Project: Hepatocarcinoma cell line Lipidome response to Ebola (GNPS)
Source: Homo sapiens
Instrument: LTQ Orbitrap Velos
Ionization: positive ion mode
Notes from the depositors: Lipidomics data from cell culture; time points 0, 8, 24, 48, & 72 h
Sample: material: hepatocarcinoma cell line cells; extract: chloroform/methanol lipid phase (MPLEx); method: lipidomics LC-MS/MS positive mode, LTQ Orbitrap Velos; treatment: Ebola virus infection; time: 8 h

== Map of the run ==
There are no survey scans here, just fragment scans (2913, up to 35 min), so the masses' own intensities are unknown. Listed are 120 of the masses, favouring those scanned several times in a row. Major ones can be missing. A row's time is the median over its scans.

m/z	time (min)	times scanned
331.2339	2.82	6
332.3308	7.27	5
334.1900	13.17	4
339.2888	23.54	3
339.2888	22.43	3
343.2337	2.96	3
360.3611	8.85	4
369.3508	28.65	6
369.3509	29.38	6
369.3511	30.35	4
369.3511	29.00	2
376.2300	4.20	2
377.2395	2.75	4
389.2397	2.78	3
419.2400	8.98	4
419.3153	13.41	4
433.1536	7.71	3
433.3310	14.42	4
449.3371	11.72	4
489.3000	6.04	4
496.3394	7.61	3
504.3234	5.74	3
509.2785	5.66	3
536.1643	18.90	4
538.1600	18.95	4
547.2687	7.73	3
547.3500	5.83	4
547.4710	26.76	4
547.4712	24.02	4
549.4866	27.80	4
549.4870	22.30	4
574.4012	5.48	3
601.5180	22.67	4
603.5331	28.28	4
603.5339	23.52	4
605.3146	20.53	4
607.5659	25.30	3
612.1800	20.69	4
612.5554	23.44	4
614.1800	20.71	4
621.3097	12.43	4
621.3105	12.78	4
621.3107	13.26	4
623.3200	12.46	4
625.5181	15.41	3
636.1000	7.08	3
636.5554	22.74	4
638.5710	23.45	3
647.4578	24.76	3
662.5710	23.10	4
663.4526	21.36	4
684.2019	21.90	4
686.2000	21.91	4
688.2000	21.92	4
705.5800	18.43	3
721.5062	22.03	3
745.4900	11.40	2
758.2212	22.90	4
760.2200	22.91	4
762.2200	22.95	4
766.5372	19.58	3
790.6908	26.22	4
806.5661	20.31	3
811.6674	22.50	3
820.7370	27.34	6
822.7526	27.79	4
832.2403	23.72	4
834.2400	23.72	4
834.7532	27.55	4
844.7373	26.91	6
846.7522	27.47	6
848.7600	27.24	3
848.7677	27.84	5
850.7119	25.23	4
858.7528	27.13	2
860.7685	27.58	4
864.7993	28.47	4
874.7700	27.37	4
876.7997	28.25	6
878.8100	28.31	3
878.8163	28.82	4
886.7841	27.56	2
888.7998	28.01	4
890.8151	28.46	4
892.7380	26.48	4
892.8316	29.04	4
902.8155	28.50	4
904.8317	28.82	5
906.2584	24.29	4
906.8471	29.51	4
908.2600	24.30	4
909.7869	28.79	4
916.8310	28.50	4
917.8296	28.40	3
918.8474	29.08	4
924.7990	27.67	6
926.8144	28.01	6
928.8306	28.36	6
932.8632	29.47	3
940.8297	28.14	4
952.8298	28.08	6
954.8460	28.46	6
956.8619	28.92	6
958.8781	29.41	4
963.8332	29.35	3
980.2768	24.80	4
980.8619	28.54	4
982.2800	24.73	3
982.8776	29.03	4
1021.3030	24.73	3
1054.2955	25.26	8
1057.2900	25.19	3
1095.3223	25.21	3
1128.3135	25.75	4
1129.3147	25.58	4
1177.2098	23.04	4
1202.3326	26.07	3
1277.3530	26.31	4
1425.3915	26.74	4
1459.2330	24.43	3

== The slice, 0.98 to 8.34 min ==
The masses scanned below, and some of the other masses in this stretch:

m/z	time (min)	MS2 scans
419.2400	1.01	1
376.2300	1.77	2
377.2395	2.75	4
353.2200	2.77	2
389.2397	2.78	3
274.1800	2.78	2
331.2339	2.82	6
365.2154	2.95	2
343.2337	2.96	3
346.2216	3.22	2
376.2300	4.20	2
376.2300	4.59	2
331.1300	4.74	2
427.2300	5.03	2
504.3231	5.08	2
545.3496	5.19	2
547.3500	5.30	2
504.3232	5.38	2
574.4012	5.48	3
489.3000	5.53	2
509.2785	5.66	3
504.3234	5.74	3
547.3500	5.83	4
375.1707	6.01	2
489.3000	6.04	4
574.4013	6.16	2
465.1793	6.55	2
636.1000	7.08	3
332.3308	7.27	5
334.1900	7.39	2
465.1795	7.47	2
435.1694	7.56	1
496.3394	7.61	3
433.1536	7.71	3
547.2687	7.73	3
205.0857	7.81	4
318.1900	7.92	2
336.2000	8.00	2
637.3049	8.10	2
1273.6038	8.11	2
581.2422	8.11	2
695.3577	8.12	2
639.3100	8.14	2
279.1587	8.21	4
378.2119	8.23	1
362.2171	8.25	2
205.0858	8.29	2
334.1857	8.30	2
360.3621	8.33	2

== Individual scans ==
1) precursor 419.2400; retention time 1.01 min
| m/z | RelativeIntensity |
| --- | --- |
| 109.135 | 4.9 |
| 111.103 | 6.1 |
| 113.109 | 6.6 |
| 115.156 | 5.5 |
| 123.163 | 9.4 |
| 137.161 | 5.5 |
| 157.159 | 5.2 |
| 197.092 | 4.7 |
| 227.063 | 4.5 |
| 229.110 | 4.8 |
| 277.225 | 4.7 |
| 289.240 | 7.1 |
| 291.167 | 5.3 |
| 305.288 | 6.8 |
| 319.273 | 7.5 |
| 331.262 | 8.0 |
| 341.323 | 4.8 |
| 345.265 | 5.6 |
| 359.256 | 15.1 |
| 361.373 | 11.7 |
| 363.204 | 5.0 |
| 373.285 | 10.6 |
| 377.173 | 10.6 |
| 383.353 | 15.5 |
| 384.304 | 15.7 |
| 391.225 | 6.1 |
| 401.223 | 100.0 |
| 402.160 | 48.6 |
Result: Best ion formula, uncertain: C22H36NaO6+.

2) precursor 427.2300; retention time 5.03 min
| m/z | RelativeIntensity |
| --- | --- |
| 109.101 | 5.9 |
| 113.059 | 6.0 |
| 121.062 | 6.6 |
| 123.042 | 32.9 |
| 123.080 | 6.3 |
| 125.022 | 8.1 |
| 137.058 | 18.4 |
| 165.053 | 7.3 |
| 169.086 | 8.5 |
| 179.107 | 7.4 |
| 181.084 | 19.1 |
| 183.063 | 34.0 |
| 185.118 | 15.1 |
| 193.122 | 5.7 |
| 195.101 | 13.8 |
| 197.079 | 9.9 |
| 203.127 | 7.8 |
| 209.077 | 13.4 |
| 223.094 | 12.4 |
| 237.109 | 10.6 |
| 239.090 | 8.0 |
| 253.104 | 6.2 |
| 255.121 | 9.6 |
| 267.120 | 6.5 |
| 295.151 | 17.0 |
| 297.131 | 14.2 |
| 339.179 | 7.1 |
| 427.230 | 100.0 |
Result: C20H36NaO8+; most likely C20H36O8 as [M+Na]+. No structure assigned. (p = 0.92).
Peak assignments:
427.230: C20H36NaO8+ (precursor)
339.179: C16H28NaO6+ (loss of C4H8O2)
297.131: C13H22NaO6+ (loss of C7H14O2)
295.151: C14H24NaO5+ (loss of C6H12O3)
267.120: C12H20NaO5+ (loss of C8H16O3)
255.121: C11H20NaO5+ (loss of C9H16O3)
253.104: C11H18NaO5+ (loss of C9H18O3)
239.090: C10H16NaO5+ (loss of C10H20O3)
237.109: C11H18NaO4+ (loss of C9H18O4)
223.094: C10H16NaO4+
203.127: C10H19O4+
197.079: C8H14NaO4+
193.122: C12H17O2+
185.118: C10H17O3+
183.063: C7H12NaO4+
181.084: C8H14NaO3+
179.107: C11H15O2+
169.086: C9H13O3+
165.053: C7H10NaO3+
137.058: C6H10NaO2+
125.022: C4H6NaO3+
123.080: C8H11O+
123.042: C5H8NaO2+
121.062: C6H10NaO+
113.059: C6H9O2+
109.101: C8H13+

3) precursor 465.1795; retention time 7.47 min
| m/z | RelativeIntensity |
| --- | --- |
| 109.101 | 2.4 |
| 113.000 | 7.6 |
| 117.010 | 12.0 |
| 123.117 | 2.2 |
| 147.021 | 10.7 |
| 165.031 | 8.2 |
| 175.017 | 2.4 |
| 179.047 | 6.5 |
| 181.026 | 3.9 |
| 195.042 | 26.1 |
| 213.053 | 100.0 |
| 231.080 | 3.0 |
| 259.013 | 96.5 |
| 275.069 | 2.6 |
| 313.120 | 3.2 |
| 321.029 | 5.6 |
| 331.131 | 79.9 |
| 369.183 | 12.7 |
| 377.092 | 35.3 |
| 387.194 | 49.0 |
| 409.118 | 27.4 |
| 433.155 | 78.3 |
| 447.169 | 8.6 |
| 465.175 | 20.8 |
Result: Best ion formula, uncertain: C20H35O8P2+. (p = 0.61).
Peak assignments:
465.175: C20H35O8P2+ (precursor)
447.169: C20H33O7P2+ (loss of H2O)
433.155: C19H31O7P2+ (loss of CH4O)
409.118: C16H27O8P2+ (loss of C4H8)
377.092: C15H23O7P2+ (loss of C5H12O)
369.183: C19H30O5P+ (loss of CH5O3P)
321.029: C11H15O7P2+ (loss of C9H20O)
259.013: C6H13O7P2+
195.042: C6H12O5P+
179.047: C6H12O4P+
165.031: C5H10O4P+
147.021: C5H8O3P+
113.000: CH6O4P+

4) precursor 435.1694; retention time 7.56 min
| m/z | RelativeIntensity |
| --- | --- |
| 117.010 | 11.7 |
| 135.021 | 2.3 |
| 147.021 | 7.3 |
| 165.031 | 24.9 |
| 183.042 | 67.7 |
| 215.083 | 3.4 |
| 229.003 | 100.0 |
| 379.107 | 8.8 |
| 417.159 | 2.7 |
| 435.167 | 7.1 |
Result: C19H33O7P2+; most likely C19H32O7P2 as [M+H]+. No structure assigned. (p = 0.94). Class: Benzene and substituted derivatives.
Chance of each structure for C19H32O7P2 [M+H]+:
0.20 CC(C)(C)c1ccc(OP2OCC(CO)(COP(O)O)CO2)c(C(C)(C)C)c1 (in silico)
0.80 other
Peak assignments:
435.167: C19H33O7P2+ (precursor)
379.107: C15H25O7P2+ (loss of C4H8)
229.003: C5H11O6P2+
165.031: C5H10O4P+
147.021: C5H8O3P+

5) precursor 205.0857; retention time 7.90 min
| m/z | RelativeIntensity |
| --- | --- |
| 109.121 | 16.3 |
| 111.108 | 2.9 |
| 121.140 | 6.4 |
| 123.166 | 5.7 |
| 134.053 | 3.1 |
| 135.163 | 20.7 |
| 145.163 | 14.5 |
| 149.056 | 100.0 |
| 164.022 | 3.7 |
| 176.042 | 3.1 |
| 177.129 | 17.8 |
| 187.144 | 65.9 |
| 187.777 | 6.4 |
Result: Best ion formula, uncertain: C12H13O3+. A better scan would help confirm this. Much of the strong signal is not assigned to this ion.

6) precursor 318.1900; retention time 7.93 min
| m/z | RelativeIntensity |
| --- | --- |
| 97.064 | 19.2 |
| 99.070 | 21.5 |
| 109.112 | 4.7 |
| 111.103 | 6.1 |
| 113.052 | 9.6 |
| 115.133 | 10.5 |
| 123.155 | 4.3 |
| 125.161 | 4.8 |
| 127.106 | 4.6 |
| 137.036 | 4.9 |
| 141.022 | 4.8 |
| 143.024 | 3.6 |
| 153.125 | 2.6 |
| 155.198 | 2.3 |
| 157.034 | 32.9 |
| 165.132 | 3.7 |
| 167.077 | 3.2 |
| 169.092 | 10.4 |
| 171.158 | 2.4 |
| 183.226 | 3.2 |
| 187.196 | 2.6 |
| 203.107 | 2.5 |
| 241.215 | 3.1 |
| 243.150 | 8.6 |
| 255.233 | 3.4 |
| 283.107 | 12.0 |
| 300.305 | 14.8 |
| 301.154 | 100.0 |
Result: The ion is C15H28NO6+. A better scan would help confirm this.

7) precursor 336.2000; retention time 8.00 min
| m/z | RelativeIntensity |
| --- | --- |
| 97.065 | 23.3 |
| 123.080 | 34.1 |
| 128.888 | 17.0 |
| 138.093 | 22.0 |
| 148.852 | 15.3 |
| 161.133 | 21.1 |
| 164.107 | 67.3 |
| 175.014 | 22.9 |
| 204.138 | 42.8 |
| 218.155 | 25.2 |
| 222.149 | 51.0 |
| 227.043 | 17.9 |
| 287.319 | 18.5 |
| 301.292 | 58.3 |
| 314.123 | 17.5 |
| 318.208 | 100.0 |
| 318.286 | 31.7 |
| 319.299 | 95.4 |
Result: Small ions: 164.107 C10H14NO+, 161.133 C12H17+, 97.065 C6H9O+.

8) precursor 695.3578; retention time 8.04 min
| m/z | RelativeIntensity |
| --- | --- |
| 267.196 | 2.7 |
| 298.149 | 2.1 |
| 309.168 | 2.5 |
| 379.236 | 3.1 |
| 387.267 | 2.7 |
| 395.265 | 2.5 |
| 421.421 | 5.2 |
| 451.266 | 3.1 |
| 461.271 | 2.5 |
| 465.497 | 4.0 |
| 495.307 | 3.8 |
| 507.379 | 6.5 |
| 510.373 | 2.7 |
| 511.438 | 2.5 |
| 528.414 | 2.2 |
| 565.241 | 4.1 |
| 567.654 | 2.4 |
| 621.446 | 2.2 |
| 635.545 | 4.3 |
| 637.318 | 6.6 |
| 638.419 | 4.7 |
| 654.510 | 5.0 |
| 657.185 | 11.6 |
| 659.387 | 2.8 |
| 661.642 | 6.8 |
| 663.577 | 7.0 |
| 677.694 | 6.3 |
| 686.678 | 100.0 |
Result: Best ion formula, uncertain: C35H57N2O8P2+. Another ion of the same compound would help confirm this. Much of the strong signal is not assigned to this ion.

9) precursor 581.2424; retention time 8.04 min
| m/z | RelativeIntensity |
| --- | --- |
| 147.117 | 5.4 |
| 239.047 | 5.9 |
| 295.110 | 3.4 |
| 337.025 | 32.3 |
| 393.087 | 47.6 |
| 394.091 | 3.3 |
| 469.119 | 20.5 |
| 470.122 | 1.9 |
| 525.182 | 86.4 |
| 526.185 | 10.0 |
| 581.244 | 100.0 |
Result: Precursor loses C4H8 to 525.182. Small ions: 147.117 C11H15+.

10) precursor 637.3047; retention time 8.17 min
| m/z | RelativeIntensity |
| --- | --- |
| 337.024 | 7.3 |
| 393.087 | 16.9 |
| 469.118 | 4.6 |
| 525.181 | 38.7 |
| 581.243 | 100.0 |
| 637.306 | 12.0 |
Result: Best ion formula, uncertain: C33H51O8P2+. Another ion of the same compound would help confirm this. (p = 0.72).
Peak assignments:
637.306: C33H51O8P2+ (precursor)
581.243: C29H43O8P2+ (loss of C4H8)
525.181: C25H35O8P2+ (loss of C8H16)
469.118: C21H27O8P2+ (loss of C12H24)
393.087: C15H23O8P2+
337.024: C11H15O8P2+

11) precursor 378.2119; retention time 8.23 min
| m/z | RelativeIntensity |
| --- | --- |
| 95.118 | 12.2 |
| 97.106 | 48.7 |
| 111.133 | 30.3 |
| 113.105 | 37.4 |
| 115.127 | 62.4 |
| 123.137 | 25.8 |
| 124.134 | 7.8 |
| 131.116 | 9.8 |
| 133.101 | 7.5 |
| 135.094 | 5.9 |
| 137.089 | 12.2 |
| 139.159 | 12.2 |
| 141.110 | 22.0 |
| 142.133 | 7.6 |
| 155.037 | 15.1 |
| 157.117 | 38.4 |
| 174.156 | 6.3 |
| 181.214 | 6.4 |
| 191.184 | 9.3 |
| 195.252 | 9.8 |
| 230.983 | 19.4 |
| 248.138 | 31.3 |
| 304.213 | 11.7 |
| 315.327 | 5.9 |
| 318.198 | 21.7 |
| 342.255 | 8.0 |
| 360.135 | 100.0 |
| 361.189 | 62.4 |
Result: Precursor loses C2H2O3 to 304.213. Small ions: 133.101 C10H13+.

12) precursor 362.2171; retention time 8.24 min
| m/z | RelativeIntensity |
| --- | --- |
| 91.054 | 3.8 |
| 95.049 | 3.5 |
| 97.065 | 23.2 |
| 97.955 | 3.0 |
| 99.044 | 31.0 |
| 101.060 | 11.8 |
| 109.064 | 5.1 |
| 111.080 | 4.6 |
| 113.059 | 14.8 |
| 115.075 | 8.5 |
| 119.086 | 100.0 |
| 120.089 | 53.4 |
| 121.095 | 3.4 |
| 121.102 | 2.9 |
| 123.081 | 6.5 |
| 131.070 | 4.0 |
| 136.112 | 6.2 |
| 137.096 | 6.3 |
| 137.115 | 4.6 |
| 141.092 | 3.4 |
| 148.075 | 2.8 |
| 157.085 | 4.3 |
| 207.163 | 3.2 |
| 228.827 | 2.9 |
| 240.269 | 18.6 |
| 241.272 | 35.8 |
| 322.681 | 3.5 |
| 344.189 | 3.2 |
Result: C17H32NO7+; most likely C17H28O7 as [M+NH4]+. No structure assigned. A better scan would help confirm this. (p = 0.74).
Peak assignments:
157.085: C8H13O3+
137.096: C9H13O+
123.081: C8H11O+
119.086: C9H11+
115.075: C6H11O2+
113.059: C6H9O2+
111.080: C7H11O+
109.064: C7H9O+
101.060: C5H9O2+
99.044: C5H7O2+
97.065: C6H9O+

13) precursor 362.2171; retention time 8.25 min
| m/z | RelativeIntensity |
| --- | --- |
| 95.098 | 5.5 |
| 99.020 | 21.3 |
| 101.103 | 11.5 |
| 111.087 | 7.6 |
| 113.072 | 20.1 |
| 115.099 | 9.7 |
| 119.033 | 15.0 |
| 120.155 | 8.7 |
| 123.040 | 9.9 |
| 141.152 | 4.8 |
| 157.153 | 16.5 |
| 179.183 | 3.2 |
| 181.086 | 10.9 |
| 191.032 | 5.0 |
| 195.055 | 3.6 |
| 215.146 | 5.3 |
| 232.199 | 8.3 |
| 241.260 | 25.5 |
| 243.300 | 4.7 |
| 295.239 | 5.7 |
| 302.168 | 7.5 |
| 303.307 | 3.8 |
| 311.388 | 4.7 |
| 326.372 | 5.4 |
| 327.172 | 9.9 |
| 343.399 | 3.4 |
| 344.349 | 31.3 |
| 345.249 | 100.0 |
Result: The ion is C17H32NO7+. A better scan would help confirm this. Much of the strong signal is not assigned to this ion.

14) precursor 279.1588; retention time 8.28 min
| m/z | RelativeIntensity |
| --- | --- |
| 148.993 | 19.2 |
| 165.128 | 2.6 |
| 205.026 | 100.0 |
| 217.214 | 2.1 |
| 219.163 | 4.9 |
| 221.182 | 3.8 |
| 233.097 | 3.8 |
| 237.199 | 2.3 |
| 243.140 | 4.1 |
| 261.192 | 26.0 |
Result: The ion is C16H23O4+. A better scan would help confirm this. Much of the strong signal is not assigned to this ion.

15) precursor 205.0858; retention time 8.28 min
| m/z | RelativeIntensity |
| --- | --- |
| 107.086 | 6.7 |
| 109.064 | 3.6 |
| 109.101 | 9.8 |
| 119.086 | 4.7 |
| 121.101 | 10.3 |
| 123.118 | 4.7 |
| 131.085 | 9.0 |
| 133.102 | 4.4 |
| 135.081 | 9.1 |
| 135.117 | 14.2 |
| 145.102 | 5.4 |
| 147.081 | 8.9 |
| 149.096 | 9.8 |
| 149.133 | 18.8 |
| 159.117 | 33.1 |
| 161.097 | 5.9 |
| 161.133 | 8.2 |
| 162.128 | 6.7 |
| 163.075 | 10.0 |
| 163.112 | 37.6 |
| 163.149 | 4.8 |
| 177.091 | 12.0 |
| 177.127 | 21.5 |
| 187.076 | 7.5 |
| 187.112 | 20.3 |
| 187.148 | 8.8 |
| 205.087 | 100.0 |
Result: Best ion formula, uncertain: C12H13O3+. A better scan would help confirm this.

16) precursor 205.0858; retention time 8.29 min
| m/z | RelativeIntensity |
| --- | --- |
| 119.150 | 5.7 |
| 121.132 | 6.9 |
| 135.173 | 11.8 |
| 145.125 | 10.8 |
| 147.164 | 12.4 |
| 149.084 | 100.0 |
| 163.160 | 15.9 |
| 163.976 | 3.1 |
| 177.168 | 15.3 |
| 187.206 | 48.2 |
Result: Best ion formula, uncertain: C12H13O3+. A better scan would help confirm this. Much of the strong signal is not assigned to this ion.

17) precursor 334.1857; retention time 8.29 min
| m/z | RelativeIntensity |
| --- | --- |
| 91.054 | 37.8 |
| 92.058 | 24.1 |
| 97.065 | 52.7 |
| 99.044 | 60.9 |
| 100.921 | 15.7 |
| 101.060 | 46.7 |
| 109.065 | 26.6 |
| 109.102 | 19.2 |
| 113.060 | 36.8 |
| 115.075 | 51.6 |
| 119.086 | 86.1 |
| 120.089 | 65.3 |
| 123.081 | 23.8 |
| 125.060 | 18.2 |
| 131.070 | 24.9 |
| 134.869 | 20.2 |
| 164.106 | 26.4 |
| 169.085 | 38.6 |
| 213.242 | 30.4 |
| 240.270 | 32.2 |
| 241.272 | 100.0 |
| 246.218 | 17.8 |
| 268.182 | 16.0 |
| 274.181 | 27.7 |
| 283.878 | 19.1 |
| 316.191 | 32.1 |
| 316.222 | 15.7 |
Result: Best ion formula, uncertain: C15H28NO7+. The call may need more than this one scan. (p = 0.74).
Peak assignments:
164.106: C10H14NO+
131.070: C6H11O3+
125.060: C7H9O2+
123.081: C8H11O+
119.086: C9H11+
115.075: C6H11O2+
113.060: C6H9O2+
109.102: C8H13+
109.065: C7H9O+
101.060: C5H9O2+
99.044: C5H7O2+
97.065: C6H9O+
91.054: C7H7+

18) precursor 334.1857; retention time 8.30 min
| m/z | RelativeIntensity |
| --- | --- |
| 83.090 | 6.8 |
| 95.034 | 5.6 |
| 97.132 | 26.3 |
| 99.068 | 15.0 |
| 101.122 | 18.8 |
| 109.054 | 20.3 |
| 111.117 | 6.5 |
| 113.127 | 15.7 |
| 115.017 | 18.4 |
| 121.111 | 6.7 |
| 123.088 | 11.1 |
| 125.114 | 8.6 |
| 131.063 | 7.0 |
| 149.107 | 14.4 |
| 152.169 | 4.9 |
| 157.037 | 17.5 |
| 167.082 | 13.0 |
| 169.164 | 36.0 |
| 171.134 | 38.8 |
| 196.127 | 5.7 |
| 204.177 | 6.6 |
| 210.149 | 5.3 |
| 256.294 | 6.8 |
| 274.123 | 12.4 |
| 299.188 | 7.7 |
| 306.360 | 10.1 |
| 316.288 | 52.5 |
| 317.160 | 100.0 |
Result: Precursor loses NH3 to 317.160. Small ions: 149.107 C9H13N2+, 111.117 C8H15+.

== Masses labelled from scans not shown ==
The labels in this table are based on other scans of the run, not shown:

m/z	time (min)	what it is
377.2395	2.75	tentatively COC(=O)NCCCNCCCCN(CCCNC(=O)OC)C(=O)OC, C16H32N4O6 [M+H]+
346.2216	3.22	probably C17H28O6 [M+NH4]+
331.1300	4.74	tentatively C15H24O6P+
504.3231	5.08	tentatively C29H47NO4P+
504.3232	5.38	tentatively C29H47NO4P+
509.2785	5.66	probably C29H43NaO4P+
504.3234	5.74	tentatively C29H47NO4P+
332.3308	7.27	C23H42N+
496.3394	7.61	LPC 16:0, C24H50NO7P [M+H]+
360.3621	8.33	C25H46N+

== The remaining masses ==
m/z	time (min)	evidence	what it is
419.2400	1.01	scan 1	tentatively C22H36NaO6+
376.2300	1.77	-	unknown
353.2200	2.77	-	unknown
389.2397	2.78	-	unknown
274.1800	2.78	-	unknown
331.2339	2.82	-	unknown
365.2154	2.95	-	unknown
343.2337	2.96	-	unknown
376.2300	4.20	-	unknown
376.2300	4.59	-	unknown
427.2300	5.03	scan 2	probably C20H36O8 [M+Na]+
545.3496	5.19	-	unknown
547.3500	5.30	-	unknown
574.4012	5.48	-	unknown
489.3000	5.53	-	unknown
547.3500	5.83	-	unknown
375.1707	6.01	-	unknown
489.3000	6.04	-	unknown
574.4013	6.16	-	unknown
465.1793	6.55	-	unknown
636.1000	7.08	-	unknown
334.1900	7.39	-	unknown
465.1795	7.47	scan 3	tentatively C20H35O8P2+
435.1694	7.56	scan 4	probably C19H32O7P2 [M+H]+
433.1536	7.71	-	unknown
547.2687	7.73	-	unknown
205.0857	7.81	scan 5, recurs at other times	tentatively C12H13O3+ (the spectrum may be mixed) (perhaps background, or a peak's tail)
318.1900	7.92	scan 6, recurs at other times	probably C15H28NO6+ (perhaps background, or a peak's tail)
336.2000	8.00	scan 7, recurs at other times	unknown (perhaps background, or a peak's tail)
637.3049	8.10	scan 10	tentatively C33H51O8P2+
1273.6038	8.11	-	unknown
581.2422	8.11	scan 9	unknown
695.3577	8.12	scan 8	tentatively C35H57N2O8P2+ (the spectrum may be mixed)
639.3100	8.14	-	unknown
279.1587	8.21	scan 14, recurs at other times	probably C16H23O4+ (the spectrum may be mixed) (perhaps background, or a peak's tail)
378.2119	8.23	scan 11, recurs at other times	unknown (perhaps background, or a peak's tail)
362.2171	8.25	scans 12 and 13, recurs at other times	probably C17H28O7 [M+NH4]+ (perhaps background, or a peak's tail)
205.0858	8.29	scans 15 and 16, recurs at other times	tentatively C12H13O3+ (perhaps background, or a peak's tail)
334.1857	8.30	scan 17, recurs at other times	tentatively C15H28NO7+ (perhaps background, or a peak's tail)